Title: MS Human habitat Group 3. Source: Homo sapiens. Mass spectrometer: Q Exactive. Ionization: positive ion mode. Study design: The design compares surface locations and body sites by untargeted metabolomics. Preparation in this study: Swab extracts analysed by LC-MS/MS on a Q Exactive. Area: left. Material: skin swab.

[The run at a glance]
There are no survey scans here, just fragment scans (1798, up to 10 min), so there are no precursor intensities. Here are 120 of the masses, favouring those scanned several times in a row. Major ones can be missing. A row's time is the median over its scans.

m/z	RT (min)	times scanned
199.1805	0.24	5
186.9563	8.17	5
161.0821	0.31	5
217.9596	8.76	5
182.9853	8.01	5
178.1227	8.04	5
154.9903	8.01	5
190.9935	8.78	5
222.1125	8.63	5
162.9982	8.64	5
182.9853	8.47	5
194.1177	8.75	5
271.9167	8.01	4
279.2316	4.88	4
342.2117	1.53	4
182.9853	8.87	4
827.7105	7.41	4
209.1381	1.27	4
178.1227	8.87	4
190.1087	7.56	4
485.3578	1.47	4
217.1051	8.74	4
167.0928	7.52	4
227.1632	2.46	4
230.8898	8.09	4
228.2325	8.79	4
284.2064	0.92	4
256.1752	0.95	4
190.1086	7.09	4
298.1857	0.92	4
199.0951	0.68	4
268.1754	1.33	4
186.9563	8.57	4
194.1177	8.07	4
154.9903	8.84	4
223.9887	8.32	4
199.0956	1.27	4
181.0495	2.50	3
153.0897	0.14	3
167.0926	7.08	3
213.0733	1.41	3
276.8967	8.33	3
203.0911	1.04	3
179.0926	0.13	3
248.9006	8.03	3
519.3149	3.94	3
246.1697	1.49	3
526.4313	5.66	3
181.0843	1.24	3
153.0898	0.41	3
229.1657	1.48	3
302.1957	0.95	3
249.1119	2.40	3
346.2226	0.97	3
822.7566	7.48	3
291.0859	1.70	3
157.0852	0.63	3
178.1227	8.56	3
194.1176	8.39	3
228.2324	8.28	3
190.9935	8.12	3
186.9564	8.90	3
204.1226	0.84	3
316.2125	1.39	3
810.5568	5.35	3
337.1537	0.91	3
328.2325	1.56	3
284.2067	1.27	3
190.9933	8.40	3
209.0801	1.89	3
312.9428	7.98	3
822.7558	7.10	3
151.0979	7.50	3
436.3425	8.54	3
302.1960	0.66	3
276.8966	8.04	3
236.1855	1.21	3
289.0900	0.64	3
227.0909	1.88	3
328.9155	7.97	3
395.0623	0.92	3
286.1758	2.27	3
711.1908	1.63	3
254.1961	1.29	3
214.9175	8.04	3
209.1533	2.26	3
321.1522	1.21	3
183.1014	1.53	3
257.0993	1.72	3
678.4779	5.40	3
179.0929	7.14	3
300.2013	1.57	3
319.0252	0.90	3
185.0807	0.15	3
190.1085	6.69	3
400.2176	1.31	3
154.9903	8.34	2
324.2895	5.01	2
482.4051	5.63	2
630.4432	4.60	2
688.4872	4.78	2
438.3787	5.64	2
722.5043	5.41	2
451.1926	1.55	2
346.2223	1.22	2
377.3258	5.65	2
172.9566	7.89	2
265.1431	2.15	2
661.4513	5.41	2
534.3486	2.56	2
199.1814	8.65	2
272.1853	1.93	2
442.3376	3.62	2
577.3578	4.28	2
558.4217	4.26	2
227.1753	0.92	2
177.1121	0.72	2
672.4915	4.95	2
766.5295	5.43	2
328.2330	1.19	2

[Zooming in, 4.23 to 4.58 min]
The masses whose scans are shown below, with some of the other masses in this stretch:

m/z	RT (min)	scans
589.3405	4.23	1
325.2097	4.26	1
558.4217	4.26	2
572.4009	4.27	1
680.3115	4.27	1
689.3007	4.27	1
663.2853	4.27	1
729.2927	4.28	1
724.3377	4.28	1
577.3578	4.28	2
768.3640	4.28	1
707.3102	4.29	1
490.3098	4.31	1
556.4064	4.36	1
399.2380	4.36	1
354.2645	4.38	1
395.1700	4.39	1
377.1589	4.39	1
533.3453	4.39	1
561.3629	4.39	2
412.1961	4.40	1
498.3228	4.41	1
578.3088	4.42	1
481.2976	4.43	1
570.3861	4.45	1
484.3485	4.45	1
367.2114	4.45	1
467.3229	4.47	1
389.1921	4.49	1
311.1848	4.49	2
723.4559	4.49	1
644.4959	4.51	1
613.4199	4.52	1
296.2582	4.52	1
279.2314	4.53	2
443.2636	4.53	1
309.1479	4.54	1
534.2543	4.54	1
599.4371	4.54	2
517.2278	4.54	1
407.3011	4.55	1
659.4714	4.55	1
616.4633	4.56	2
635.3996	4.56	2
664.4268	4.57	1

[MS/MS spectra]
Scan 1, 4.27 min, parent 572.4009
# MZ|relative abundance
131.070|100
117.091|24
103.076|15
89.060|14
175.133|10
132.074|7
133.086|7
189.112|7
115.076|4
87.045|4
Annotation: C27H58NO11+; most likely C27H54O11 as [M+NH4]+. No structure assigned. Estimated probability 0.96. Likely class: Organooxygen compounds.
Peaks: m/z 189.112 C9H17O4+ | m/z 175.133 C9H19O3+ | m/z 131.070 C6H11O3+ | m/z 117.091 C6H13O2+ | m/z 115.076 C6H11O2+ | m/z 103.076 C5H11O2+ | m/z 89.060 C4H9O2+
Possible structures for C27H54O11 [M+NH4]+ (probability): 0.21 CC(O)COC(C)COC(C)COC(C)COC(C)COC(C)COC(C)COC(C)COC(C)C(=O)O (in silico) | 0.06 CC(O)COC(C)COC(C)COC(C)C(=O)OC(C)COC(C)COC(C)COC(C)COC(C)CO | 0.04 CC(O)COC(C)COC(C)COC(C)COC(C)COC(C)COC(C)COC(C)COCCC(=O)O | 0.69 none of these

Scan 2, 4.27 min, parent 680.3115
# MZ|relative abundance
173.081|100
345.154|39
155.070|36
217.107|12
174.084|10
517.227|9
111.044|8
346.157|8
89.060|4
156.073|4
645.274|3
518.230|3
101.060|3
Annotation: C30H50NO16+; most likely C30H46O16 as [M+NH4]+. No structure assigned. Estimated probability 0.91. Likely class: Carboxylic acids and derivatives.
Peaks: m/z 517.227 C24H37O12+ | m/z 217.107 C10H17O5+ | m/z 173.081 C8H13O4+ | m/z 155.070 C8H11O3+ | m/z 111.044 C6H7O2+
Possible structures for C30H46O16 [M+NH4]+ (probability): 0.19 O=C(O)CCCCC(=O)OCCOC(=O)CCCCC(=O)OCCOC(=O)CCCCC(=O)OCCOC(=O)CCCCC(=O)O (in silico) | 0.81 none of these

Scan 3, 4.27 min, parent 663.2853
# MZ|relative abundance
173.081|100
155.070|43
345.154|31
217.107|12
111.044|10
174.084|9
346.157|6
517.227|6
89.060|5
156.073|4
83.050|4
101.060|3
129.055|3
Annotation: Appears at about the same time as scan 2, and the two masses fit one molecule, C30H46O16, as [M+NH4]+ there and [M+H]+ here. So this ion is probably C30H47O16+.
Peaks: m/z 517.227 C24H37O12+ | m/z 217.107 C10H17O5+ | m/z 173.081 C8H13O4+ | m/z 155.070 C8H11O3+ | m/z 111.044 C6H7O2+ | m/z 89.060 C4H9O2+

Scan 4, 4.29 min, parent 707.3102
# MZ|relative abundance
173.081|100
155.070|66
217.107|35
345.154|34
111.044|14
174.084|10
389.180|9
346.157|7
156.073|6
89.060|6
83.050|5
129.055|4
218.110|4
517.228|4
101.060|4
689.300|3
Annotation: C32H51O17+; most likely C32H50O17 as [M+H]+. No structure assigned. Estimated probability 0.85. Likely class: Carboxylic acids and derivatives. Another ion of the same compound would help confirm this.
Peaks: m/z 517.228 C24H37O12+ | m/z 345.154 C16H25O8+ | m/z 217.107 C10H17O5+ | m/z 173.081 C8H13O4+ | m/z 155.070 C8H11O3+ | m/z 129.055 C6H9O3+ | m/z 111.044 C6H7O2+ | m/z 89.060 C4H9O2+ | m/z 83.050 C5H7O+

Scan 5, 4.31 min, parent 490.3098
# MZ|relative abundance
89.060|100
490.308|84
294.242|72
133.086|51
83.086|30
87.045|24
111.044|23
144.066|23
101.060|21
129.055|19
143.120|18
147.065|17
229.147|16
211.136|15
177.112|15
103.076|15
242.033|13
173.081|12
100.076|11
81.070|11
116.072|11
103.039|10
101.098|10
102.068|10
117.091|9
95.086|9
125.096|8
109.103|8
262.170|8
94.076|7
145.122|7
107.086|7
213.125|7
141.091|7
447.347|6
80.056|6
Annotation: Small ions: 145.122 C8H17O2+, 144.066 C6H10NO3+, 141.091 C8H13O2+, 129.055 C6H9O3+, 125.096 C8H13O+, 117.091 C6H13O2+, 111.044 C6H7O2+, 107.086 C8H11+, 103.076 C5H11O2+, 103.039 C4H7O3+, 101.060 C5H9O2+, 100.076 C5H10NO+, 95.086 C7H11+, 89.060 C4H9O2+, 87.045 C4H7O2+, 83.086 C6H11+, 81.070 C6H9+.

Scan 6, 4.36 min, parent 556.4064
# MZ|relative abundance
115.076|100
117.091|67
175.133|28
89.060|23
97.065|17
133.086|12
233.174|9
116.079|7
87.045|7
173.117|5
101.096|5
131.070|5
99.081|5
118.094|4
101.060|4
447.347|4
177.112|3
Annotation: C27H58NO10+; most likely C27H54O10 as [M+NH4]+. No structure assigned. Estimated probability 0.95.
Peaks: m/z 233.174 C12H25O4+ | m/z 175.133 C9H19O3+ | m/z 173.117 C9H17O3+ | m/z 131.070 C6H11O3+ | m/z 117.091 C6H13O2+ | m/z 115.076 C6H11O2+ | m/z 101.096 C6H13O+ | m/z 99.081 C6H11O+ | m/z 97.065 C6H9O+ | m/z 89.060 C4H9O2+ | m/z 87.045 C4H7O2+

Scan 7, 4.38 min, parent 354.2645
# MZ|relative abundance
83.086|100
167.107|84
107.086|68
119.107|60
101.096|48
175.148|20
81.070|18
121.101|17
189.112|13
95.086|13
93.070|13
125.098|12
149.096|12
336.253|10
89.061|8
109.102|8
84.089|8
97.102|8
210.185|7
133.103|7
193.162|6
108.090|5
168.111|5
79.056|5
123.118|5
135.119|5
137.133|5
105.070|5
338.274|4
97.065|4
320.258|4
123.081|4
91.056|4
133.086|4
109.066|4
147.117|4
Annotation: Formula only (level 4): ion C20H36NO4+; adduct uncertain.
Peaks: m/z 336.253 C20H34NO3+ | m/z 210.185 C13H24NO+ | m/z 189.112 C9H17O4+ | m/z 175.148 C13H19+ | m/z 167.107 C10H15O2+ | m/z 149.096 C10H13O+ | m/z 147.117 C11H15+ | m/z 137.133 C10H17+ | m/z 123.081 C8H11O+ | m/z 121.101 C9H13+ | m/z 119.107 C6H15O2+ | m/z 109.102 C8H13+ | m/z 107.086 C8H11+ | m/z 105.070 C8H9+ | m/z 101.096 C6H13O+ | m/z 97.102 C7H13+ | m/z 97.065 C6H9O+ | m/z 95.086 C7H11+ | m/z 93.070 C7H9+ | m/z 83.086 C6H11+ | m/z 81.070 C6H9+

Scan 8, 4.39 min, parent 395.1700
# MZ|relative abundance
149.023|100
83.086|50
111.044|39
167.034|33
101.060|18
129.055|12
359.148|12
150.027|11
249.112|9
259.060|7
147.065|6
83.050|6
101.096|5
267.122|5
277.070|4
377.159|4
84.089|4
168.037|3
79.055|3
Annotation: C20H27O8+; most likely C20H26O8 as [M+H]+. No structure assigned. Estimated probability 0.97.
Peaks: m/z 249.112 C14H17O4+ | m/z 167.034 C8H7O4+ | m/z 149.023 C8H5O3+ | m/z 147.065 C6H11O4+ | m/z 129.055 C6H9O3+ | m/z 111.044 C6H7O2+ | m/z 101.096 C6H13O+ | m/z 101.060 C5H9O2+ | m/z 83.086 C6H11+ | m/z 83.050 C5H7O+

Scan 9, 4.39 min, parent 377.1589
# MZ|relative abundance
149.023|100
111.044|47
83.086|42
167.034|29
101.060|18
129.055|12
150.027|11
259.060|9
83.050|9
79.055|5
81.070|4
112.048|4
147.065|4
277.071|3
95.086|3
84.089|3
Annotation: Comes out with scan 8, and together they fit one molecule, C20H26O8, as [M+H]+ there and [M+H-H2O]+ here. The ion is then C20H25O7+.
Peaks: m/z 259.060 C14H11O5+ | m/z 167.034 C8H7O4+ | m/z 149.023 C8H5O3+ | m/z 129.055 C6H9O3+ | m/z 111.044 C6H7O2+ | m/z 101.060 C5H9O2+ | m/z 83.086 C6H11+ | m/z 83.050 C5H7O+ | m/z 81.070 C6H9+ | m/z 79.055 C6H7+

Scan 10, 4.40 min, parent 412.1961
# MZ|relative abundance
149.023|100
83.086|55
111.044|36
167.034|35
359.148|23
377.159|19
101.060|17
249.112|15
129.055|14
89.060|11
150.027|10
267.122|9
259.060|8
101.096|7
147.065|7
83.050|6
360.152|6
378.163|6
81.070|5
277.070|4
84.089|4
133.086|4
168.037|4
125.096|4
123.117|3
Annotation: Comes out with scan 8, and together they fit one molecule, C20H26O8, as [M+H]+ there and [M+NH4]+ here. That would make the ion C20H30NO8+.
Peaks: m/z 249.112 C14H17O4+ | m/z 167.034 C8H7O4+ | m/z 149.023 C8H5O3+ | m/z 147.065 C6H11O4+ | m/z 129.055 C6H9O3+ | m/z 111.044 C6H7O2+ | m/z 101.096 C6H13O+ | m/z 101.060 C5H9O2+ | m/z 89.060 C4H9O2+ | m/z 83.086 C6H11+ | m/z 83.050 C5H7O+ | m/z 81.070 C6H9+

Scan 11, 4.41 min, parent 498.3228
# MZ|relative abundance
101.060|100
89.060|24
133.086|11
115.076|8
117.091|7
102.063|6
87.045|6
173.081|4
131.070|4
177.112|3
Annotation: Small ions: 117.091 C6H13O2+, 115.076 C6H11O2+, 101.060 C5H9O2+, 89.060 C4H9O2+, 87.045 C4H7O2+.

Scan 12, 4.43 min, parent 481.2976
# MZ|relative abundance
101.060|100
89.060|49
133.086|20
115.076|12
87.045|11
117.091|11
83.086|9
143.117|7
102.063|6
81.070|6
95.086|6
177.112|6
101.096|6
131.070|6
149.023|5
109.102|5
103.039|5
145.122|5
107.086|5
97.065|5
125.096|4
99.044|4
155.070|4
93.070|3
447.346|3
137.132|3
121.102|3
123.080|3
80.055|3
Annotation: Small ions: 131.070 C6H11O3+, 117.091 C6H13O2+, 115.076 C6H11O2+, 101.096 C6H13O+, 101.060 C5H9O2+, 95.086 C7H11+, 89.060 C4H9O2+, 87.045 C4H7O2+, 83.086 C6H11+, 81.070 C6H9+.

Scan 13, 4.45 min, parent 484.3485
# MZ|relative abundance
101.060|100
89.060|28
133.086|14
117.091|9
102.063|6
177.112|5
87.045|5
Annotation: C23H50NO9+; most likely C23H46O9 as [M+NH4]+. No structure assigned. Estimated probability 0.86.
Peaks: m/z 117.091 C6H13O2+ | m/z 101.060 C5H9O2+ | m/z 89.060 C4H9O2+ | m/z 87.045 C4H7O2+

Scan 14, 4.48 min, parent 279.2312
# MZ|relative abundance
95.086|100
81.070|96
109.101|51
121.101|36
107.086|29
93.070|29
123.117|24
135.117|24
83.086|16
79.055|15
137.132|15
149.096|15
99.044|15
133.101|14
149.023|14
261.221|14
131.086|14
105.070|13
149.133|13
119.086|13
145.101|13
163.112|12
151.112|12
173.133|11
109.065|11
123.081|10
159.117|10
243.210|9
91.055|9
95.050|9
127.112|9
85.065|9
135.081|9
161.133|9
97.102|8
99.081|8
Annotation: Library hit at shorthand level: FA 18:3 | C18H30O2 | [M+H]+. The chain is known only by its carbons and double bonds. Belongs to fatty acid.
Peaks: m/z 261.221 C18H29O+ | m/z 163.112 C11H15O+ | m/z 161.133 C12H17+ | m/z 151.112 C10H15O+ | m/z 149.133 C11H17+ | m/z 149.096 C10H13O+ | m/z 145.101 C11H13+ | m/z 137.132 C10H17+ | m/z 135.117 C10H15+ | m/z 135.081 C9H11O+ | m/z 131.086 C10H11+ | m/z 123.117 C9H15+ | m/z 123.081 C8H11O+ | m/z 121.101 C9H13+ | m/z 119.086 C9H11+ | m/z 109.101 C8H13+ | m/z 109.065 C7H9O+ | m/z 107.086 C8H11+ | m/z 105.070 C8H9+ | m/z 99.081 C6H11O+ | m/z 97.102 C7H13+ | m/z 95.086 C7H11+ | m/z 93.070 C7H9+ | m/z 91.055 C7H7+ | m/z 85.065 C5H9O+ | m/z 83.086 C6H11+ | m/z 81.070 C6H9+ | m/z 79.055 C6H7+

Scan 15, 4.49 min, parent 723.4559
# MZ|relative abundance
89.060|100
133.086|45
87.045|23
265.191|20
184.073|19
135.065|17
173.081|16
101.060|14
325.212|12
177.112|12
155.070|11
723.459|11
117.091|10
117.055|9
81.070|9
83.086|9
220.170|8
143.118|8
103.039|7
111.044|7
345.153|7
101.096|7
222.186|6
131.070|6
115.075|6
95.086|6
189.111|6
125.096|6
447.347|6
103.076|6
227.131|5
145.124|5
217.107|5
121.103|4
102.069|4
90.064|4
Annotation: Small ions: 131.070 C6H11O3+, 125.096 C8H13O+, 117.091 C6H13O2+, 117.055 C5H9O3+, 115.075 C6H11O2+, 111.044 C6H7O2+, 103.076 C5H11O2+, 103.039 C4H7O3+, 101.096 C6H13O+, 101.060 C5H9O2+, 95.086 C7H11+, 89.060 C4H9O2+, 87.045 C4H7O2+, 83.086 C6H11+, 81.070 C6H9+.

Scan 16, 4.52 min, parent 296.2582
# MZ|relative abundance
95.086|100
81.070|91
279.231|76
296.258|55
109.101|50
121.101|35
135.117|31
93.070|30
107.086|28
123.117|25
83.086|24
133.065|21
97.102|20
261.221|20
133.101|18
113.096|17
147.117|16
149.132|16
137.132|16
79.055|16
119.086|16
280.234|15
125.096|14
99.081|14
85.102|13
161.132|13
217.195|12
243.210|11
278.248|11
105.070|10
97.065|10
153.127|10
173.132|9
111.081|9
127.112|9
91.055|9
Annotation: Elutes with scan 14, and together they fit one molecule, C18H30O2, as [M+H]+ there and [M+NH4]+ here. The ion is then C18H34NO2+.
Peaks: m/z 296.258 C18H34NO2+ precursor | m/z 278.248 C18H32NO+ | m/z 243.210 C18H27+ | m/z 217.195 C16H25+ | m/z 161.132 C12H17+ | m/z 153.127 C10H17O+ | m/z 149.132 C11H17+ | m/z 147.117 C11H15+ | m/z 137.132 C10H17+ | m/z 135.117 C10H15+ | m/z 133.065 C9H9O+ | m/z 127.112 C8H15O+ | m/z 125.096 C8H13O+ | m/z 123.117 C9H15+ | m/z 121.101 C9H13+ | m/z 119.086 C9H11+ | m/z 113.096 C7H13O+ | m/z 111.081 C7H11O+ | m/z 109.101 C8H13+ | m/z 107.086 C8H11+ | m/z 105.070 C8H9+ | m/z 99.081 C6H11O+ | m/z 97.102 C7H13+ | m/z 97.065 C6H9O+ | m/z 95.086 C7H11+ | m/z 93.070 C7H9+ | m/z 91.055 C7H7+ | m/z 85.102 C6H13+ | m/z 83.086 C6H11+ | m/z 81.070 C6H9+ | m/z 79.055 C6H7+

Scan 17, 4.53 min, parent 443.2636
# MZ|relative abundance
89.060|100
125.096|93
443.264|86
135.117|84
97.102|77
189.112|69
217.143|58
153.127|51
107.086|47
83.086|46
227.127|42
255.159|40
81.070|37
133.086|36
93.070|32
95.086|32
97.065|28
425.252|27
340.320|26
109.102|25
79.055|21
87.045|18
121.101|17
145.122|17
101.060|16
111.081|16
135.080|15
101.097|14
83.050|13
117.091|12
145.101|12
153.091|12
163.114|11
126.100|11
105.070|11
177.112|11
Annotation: Composition C23H39O8+; not identified further. Estimated probability 0.93.
Peaks: m/z 443.264 C23H39O8+ precursor | m/z 227.127 C12H19O4+ | m/z 217.143 C11H21O4+ | m/z 189.112 C9H17O4+ | m/z 153.127 C10H17O+ | m/z 153.091 C9H13O2+ | m/z 145.122 C8H17O2+ | m/z 145.101 C11H13+ | m/z 135.117 C10H15+ | m/z 135.080 C9H11O+ | m/z 125.096 C8H13O+ | m/z 121.101 C9H13+ | m/z 117.091 C6H13O2+ | m/z 111.081 C7H11O+ | m/z 109.102 C8H13+ | m/z 107.086 C8H11+ | m/z 105.070 C8H9+ | m/z 101.097 C6H13O+ | m/z 101.060 C5H9O2+ | m/z 97.102 C7H13+ | m/z 97.065 C6H9O+ | m/z 95.086 C7H11+ | m/z 93.070 C7H9+ | m/z 89.060 C4H9O2+ | m/z 87.045 C4H7O2+ | m/z 83.086 C6H11+ | m/z 83.050 C5H7O+ | m/z 81.070 C6H9+ | m/z 79.055 C6H7+

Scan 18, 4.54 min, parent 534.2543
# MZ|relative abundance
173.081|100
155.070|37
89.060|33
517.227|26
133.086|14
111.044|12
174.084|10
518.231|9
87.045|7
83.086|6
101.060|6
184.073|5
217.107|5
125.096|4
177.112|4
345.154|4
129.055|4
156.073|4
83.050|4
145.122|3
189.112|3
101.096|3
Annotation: C24H40NO12+; most likely C24H36O12 as [M+NH4]+. No structure assigned. Estimated probability 0.88.
Peaks: m/z 517.227 C24H37O12+ | m/z 345.154 C16H25O8+ | m/z 217.107 C10H17O5+ | m/z 173.081 C8H13O4+ | m/z 155.070 C8H11O3+ | m/z 125.096 C8H13O+ | m/z 111.044 C6H7O2+ | m/z 101.060 C5H9O2+ | m/z 89.060 C4H9O2+ | m/z 87.045 C4H7O2+ | m/z 83.086 C6H11+
Possible structures for C24H36O12 [M+NH4]+ (probability): 0.22 O=C1CCCCC(=O)OCCOC(=O)CCCCC(=O)OCCOC(=O)CCCCC(=O)OCCO1 (in silico) | 0.78 none of these

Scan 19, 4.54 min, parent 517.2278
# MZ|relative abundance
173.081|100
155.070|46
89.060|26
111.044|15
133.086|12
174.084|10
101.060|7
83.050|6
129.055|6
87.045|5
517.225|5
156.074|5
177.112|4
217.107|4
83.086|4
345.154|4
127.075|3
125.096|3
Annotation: Comes out with scan 18, and the two masses fit one molecule, C24H36O12, as [M+NH4]+ there and [M+H]+ here. The ion is then C24H37O12+.
Peaks: m/z 517.225 C24H37O12+ precursor | m/z 217.107 C10H17O5+ | m/z 173.081 C8H13O4+ | m/z 155.070 C8H11O3+ | m/z 129.055 C6H9O3+ | m/z 111.044 C6H7O2+ | m/z 101.060 C5H9O2+ | m/z 89.060 C4H9O2+ | m/z 87.045 C4H7O2+ | m/z 83.050 C5H7O+

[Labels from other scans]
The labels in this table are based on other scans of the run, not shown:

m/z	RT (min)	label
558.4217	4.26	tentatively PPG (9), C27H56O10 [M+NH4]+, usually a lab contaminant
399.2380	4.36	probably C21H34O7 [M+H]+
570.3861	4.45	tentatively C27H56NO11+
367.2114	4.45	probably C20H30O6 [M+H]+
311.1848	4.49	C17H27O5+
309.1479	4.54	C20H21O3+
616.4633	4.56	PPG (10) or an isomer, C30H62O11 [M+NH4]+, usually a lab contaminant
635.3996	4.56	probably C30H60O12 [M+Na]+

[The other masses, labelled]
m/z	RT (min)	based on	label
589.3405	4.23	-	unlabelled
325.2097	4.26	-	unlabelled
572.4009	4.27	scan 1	probably C27H54O11 [M+NH4]+
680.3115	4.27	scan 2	probably C30H46O16 [M+NH4]+
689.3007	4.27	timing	probably [M+H-H2O]+ of the molecule that gives 707.3102 (C32H50O17)
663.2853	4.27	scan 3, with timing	probably [M+H]+ of the molecule that gives 680.3115 (C30H46O16)
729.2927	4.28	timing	probably [M+Na]+ of the molecule that gives 707.3102 (C32H50O17)
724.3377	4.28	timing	probably [M+NH4]+ of the molecule that gives 707.3102 (C32H50O17)
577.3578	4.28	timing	probably [M+Na]+ of the molecule that gives 572.4009 (C27H54O11)
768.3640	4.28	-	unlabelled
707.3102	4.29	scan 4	probably C32H50O17 [M+H]+
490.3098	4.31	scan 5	unlabelled
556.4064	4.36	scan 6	probably C27H54O10 [M+NH4]+
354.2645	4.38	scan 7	C20H36NO4+
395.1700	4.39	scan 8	probably C20H26O8 [M+H]+
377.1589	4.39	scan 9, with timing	probably [M+H-H2O]+ of the molecule that gives 395.1700 (C20H26O8)
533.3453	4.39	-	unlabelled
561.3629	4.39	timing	probably [M+Na]+ of the molecule that gives 556.4064 (C27H54O10)
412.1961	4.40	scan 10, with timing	probably [M+NH4]+ of the molecule that gives 395.1700 (C20H26O8)
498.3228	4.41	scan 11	unlabelled
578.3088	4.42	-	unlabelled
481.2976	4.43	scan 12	unlabelled
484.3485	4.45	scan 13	probably C23H46O9 [M+NH4]+
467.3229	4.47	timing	probably [M+H]+ of the molecule that gives 484.3485 (C23H46O9)
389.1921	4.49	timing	probably [M+Na]+ of the molecule that gives 367.2114 (C20H30O6)
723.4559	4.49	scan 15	unlabelled
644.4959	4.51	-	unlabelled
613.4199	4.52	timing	probably [M+H]+ of the molecule that gives 635.3996 (C30H60O12)
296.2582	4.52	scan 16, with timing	probably [M+NH4]+ of the molecule that gives 279.2314 (putatively FA 18:3)
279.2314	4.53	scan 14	putatively FA 18:3, C18H30O2 [M+H]+
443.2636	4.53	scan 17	C23H39O8+
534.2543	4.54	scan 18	probably C24H36O12 [M+NH4]+
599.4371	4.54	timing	probably [M+H]+ of the molecule that gives 616.4633 (PPG (10) or an isomer), usually a lab contaminant
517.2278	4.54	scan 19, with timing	probably [M+H]+ of the molecule that gives 534.2543 (C24H36O12)
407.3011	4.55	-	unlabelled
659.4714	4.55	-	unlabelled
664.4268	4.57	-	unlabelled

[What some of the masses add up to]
- At 4.27 min, 2 masses probably come from one molecule, C27H54O11: 572.4009 [M+NH4]+ and 577.3578 [M+Na]+.
- At 4.27 min, 2 masses probably come from one molecule, C30H46O16: 680.3115 [M+NH4]+ and 663.2853 [M+H]+.
- At 4.29 min, 4 masses probably come from one molecule, C32H50O17: 707.3102 [M+H]+, 729.2927 [M+Na]+, 724.3377 [M+NH4]+ and 689.3007 [M+H-H2O]+.
- At 4.36 min, 2 masses probably come from one molecule, C27H54O10: 556.4064 [M+NH4]+ and 561.3629 [M+Na]+.
- At 4.39 min, 3 masses probably come from one molecule, C20H26O8: 395.1700 [M+H]+, 412.1961 [M+NH4]+ and 377.1589 [M+H-H2O]+.
- At 4.45 min, 2 masses probably come from one molecule, C23H46O9: 484.3485 [M+NH4]+ and 467.3229 [M+H]+.
- At 4.45 min, 2 masses probably come from one molecule, C20H30O6: 367.2114 [M+H]+ and 389.1921 [M+Na]+.
- At 4.53 min, 2 masses probably come from one molecule, putatively FA 18:3 (C18H30O2): 279.2314 [M+H]+ and 296.2582 [M+NH4]+.
- At 4.54 min, 2 masses probably come from one molecule, C24H36O12: 534.2543 [M+NH4]+ and 517.2278 [M+H]+.
- At 4.56 min, 2 masses probably come from one molecule, PPG (10) or an isomer (C30H62O11), usually a lab contaminant: 616.4633 [M+NH4]+ and 599.4371 [M+H]+.
- At 4.56 min, 2 masses probably come from one molecule, C30H60O12: 635.3996 [M+Na]+ and 613.4199 [M+H]+.